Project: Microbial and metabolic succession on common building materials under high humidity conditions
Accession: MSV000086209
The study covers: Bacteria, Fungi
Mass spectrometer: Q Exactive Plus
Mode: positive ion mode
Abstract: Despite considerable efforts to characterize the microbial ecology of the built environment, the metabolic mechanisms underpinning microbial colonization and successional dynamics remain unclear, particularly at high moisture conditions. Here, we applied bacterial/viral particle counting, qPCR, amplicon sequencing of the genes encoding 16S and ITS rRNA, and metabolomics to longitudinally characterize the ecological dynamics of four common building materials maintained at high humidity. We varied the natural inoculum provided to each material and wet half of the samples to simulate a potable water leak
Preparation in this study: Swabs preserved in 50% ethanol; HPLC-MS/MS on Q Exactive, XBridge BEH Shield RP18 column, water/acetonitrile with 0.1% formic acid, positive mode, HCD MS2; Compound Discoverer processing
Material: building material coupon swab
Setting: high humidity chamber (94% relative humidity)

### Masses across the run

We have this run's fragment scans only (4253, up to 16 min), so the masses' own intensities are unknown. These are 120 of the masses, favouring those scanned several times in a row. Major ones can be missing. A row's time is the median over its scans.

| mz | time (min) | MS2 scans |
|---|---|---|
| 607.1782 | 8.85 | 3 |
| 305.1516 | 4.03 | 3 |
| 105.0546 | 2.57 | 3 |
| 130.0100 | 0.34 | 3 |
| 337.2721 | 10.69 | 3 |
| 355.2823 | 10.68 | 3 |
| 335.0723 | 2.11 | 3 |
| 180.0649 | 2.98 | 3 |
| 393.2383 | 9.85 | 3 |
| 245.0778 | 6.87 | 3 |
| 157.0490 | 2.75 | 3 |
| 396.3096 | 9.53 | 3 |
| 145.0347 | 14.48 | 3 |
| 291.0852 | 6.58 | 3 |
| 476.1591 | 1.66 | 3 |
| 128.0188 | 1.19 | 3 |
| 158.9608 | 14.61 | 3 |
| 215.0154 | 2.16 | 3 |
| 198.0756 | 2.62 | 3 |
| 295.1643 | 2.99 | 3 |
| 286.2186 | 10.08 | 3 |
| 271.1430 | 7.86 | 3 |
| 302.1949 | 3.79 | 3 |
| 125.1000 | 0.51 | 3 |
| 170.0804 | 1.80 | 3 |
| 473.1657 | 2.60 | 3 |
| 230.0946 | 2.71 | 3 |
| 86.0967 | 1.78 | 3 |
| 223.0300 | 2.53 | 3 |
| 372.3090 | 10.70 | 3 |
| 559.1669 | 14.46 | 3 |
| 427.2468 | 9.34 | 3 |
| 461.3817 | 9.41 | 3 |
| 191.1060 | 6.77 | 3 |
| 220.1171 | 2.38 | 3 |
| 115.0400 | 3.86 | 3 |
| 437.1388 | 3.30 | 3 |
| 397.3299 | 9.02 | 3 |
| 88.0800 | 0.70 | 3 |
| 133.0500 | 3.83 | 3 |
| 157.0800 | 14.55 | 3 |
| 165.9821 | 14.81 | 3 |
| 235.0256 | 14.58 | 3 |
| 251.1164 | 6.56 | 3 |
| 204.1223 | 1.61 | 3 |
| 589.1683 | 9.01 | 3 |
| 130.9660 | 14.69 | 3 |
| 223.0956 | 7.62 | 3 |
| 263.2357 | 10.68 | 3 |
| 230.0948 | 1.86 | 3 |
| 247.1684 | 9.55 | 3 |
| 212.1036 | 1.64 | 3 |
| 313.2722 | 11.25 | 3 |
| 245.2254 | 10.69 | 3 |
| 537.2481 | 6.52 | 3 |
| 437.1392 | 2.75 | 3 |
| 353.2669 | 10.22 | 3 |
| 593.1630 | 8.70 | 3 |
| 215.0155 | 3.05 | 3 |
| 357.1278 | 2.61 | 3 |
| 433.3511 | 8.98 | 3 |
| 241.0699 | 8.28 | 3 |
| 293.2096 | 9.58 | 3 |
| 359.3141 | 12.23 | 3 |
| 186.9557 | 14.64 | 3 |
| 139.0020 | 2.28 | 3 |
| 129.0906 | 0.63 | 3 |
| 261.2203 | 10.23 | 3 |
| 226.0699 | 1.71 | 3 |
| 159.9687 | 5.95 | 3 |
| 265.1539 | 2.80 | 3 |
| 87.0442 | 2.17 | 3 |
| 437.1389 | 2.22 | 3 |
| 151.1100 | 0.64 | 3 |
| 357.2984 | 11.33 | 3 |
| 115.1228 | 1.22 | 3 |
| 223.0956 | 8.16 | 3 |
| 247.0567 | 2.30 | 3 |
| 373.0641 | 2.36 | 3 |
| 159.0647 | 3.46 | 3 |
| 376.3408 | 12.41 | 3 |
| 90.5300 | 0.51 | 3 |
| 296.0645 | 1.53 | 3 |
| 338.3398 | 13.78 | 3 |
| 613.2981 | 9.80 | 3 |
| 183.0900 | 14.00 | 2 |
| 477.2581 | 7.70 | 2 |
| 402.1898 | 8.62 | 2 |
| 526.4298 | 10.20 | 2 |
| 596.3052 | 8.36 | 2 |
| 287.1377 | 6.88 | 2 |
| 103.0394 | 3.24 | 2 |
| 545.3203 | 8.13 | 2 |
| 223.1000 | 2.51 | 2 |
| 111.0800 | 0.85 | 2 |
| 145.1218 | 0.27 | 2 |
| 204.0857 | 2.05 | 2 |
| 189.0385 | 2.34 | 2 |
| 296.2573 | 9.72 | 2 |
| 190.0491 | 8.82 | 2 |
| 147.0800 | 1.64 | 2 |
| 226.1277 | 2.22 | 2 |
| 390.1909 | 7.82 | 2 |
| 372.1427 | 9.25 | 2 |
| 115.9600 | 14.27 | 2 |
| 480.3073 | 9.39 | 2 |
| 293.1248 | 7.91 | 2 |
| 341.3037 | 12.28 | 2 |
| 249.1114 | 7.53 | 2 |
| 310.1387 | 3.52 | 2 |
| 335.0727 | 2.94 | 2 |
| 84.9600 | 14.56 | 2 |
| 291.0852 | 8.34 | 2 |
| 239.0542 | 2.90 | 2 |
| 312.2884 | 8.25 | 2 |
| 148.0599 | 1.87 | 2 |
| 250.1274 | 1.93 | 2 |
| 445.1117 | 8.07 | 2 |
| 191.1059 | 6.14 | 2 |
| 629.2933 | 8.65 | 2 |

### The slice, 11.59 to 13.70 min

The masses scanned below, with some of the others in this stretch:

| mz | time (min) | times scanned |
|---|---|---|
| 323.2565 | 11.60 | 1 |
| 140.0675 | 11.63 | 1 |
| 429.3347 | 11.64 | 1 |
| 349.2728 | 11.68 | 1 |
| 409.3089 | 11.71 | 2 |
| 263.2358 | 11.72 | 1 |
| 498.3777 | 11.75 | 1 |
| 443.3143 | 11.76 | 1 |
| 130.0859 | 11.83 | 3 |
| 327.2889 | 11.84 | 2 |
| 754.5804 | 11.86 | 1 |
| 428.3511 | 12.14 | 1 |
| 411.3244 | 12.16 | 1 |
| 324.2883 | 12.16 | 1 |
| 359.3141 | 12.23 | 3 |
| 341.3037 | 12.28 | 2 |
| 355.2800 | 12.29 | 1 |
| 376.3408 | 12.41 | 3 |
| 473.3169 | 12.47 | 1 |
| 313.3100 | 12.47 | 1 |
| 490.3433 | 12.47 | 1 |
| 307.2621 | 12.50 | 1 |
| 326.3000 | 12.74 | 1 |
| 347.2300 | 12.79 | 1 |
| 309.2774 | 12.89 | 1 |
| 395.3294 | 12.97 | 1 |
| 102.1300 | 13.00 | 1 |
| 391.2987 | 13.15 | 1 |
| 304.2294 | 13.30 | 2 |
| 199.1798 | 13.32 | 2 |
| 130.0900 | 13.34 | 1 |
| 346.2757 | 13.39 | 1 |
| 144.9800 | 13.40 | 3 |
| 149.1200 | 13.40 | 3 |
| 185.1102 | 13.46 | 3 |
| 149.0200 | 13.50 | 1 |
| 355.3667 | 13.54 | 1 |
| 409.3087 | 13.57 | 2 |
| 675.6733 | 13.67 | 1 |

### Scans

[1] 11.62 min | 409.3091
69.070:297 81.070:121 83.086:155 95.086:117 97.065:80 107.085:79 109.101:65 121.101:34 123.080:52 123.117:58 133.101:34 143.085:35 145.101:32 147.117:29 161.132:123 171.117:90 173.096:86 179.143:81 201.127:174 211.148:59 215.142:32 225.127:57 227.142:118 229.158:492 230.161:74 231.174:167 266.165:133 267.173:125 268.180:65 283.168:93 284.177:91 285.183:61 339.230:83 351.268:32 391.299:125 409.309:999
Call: Ion formula probably C28H41O2+. Estimated probability 0.56.

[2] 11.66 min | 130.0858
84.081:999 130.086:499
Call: Ion C6H12NO2+, likely [M+H]+ of C6H11NO2; structure open. Estimated probability 0.97. Class: Carboxylic acids and derivatives.
Chance of each structure for C6H11NO2 [M+H]+: 8% cycloleucine, NC1(C(=O)O)CCCC1; 4% Pipecolic acid, O=C(O)C1CCCCN1; 88% something else

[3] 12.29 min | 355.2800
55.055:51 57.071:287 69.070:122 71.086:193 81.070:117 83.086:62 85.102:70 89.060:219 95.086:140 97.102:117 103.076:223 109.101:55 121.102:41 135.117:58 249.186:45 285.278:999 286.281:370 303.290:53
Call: Small ions: 103.076 C5H11O2+, 95.086 C7H11+, 89.060 C4H9O2+, 71.086 C5H11+, 69.070 C5H9+. Commonly read as 89.060 (polyethylene glycol unit), though other structures fit.

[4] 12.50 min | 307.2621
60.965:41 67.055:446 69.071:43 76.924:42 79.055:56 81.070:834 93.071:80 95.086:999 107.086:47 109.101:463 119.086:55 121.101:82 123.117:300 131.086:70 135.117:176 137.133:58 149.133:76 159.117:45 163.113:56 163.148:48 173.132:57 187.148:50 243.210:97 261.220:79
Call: Ion C20H35O2+, likely [M+H]+ of C20H34O2; structure open. Estimated probability 0.95.

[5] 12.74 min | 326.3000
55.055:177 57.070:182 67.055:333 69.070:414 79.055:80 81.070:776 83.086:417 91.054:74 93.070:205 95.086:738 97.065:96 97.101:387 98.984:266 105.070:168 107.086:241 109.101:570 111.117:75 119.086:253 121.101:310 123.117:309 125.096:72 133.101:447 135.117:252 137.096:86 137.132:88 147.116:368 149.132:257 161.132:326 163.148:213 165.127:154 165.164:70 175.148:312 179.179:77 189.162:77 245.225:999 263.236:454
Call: Small ions: 109.101 C8H13+, 95.086 C7H11+, 83.086 C6H11+, 81.070 C6H9+, 69.070 C5H9+.

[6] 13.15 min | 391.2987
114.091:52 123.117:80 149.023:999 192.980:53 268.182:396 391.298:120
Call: Small ions: 123.117 C9H15+, 114.091 C6H12NO+.

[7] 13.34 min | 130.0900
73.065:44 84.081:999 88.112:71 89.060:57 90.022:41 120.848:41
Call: Unknown.

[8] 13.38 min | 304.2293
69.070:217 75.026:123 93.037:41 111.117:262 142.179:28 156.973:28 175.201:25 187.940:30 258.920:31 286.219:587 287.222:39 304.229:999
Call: Mass differences fit H2O to 286.219. Small ions: 111.117 C8H15+, 69.070 C5H9+. Tentative formulas, best first: C16H34NO2S+, score 0.54. If right, neutral C16H33NO2S, [M+H]+.

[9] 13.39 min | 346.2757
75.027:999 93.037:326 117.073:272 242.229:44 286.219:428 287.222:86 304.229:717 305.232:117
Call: Mass differences fit C3H6 to 304.229. Tentative formulas, best first: C19H40NO2S+, score 0.19.

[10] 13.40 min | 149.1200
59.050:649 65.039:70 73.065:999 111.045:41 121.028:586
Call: No annotation.

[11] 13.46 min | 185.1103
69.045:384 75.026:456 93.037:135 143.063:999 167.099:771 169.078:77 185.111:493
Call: Mass differences fit H2O to 167.099, C3H6 to 143.063. Small ions: 69.045 C3H5N2+.

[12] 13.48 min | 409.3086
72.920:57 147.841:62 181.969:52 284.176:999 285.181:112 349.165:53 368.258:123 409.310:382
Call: Ion formula C28H41O2+; adduct and structure open. A better scan would help confirm this. Estimated probability 0.94.
Chance of each structure for C28H40O2 [M+H]+: 8% CC(C)C(C)C=CC(C)C1CCC2=C3C=CC4=CC(=O)CCC4(C)C3(O)CCC21C; 3% CC(C)C(C)C=CC(C)C1CC(O)C2C3=C(CCC12C)C1(C)CCC=CC1=CC3=O (in silico); 89% something else

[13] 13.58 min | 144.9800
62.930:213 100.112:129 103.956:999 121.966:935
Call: Reads as inorganic or metal-containing ion. Estimated probability 0.80.

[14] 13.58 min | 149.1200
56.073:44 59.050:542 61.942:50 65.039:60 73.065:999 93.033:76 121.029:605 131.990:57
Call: No annotation.

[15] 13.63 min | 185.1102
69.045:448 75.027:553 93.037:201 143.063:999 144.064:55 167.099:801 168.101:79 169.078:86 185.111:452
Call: Mass differences fit H2O to 167.099, C3H6 to 143.063. Small ions: 69.045 C3H5N2+.

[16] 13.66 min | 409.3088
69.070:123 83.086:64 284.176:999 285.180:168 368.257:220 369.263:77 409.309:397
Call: Small ions: 83.086 C6H11+, 69.070 C5H9+. Tentative formulas, best first: C28H41O2+, score 0.79.

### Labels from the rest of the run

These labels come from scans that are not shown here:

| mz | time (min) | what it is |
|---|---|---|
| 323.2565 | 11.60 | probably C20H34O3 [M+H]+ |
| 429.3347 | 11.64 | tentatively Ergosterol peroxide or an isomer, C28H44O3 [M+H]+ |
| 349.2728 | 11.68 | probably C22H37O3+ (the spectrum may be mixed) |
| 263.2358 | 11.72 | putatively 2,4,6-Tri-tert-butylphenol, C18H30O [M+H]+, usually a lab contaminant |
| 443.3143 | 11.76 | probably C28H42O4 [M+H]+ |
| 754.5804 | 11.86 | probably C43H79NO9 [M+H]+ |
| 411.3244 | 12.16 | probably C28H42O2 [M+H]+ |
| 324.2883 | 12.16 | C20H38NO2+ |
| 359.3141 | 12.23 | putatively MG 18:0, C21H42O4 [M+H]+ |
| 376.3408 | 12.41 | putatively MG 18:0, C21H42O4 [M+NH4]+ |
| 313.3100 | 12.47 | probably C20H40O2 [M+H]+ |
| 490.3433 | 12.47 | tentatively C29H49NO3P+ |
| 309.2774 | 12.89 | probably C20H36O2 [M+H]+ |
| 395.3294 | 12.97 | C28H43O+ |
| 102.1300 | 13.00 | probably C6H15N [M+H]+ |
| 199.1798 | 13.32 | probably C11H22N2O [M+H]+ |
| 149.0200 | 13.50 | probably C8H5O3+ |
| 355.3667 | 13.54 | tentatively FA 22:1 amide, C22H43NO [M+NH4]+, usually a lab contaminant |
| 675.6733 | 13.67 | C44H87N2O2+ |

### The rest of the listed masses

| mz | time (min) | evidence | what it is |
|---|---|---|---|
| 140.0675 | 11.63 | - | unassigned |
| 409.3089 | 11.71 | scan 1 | tentatively C28H41O2+ |
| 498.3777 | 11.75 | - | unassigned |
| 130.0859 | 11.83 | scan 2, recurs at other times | probably C6H11NO2 [M+H]+ (perhaps background, or a peak's tail) |
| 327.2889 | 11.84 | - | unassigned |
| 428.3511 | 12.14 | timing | probably [M+NH4]+ of the molecule that gives 411.3244 (C28H42O2) |
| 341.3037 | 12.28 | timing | probably [M+H-H2O]+ of the molecule that gives 359.3141 (putatively MG 18:0) |
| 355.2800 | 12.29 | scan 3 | unassigned |
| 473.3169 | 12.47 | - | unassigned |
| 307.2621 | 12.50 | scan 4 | probably C20H34O2 [M+H]+ |
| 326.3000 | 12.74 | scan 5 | unassigned |
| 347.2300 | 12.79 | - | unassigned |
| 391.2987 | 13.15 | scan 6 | unassigned |
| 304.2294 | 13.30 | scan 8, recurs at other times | unassigned (perhaps background, or a peak's tail) |
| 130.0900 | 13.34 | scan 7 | unassigned |
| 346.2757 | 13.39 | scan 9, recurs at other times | unassigned (perhaps background, or a peak's tail) |
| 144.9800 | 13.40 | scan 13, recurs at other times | probably an inorganic or metal-containing ion (perhaps background, or a peak's tail) |
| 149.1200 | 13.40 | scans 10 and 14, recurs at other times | unassigned (perhaps background, or a peak's tail) |
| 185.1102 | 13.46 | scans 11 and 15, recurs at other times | unassigned (perhaps background, or a peak's tail) |
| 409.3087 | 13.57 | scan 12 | probably C28H41O2+ |

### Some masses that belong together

- At 12.16 min, 2 masses probably come from one molecule, C28H42O2: 411.3244 [M+H]+ and 428.3511 [M+NH4]+.
- At 12.23 min, 2 masses probably come from one molecule, putatively MG 18:0 (C21H42O4): 359.3141 [M+H]+ and 341.3037 [M+H-H2O]+.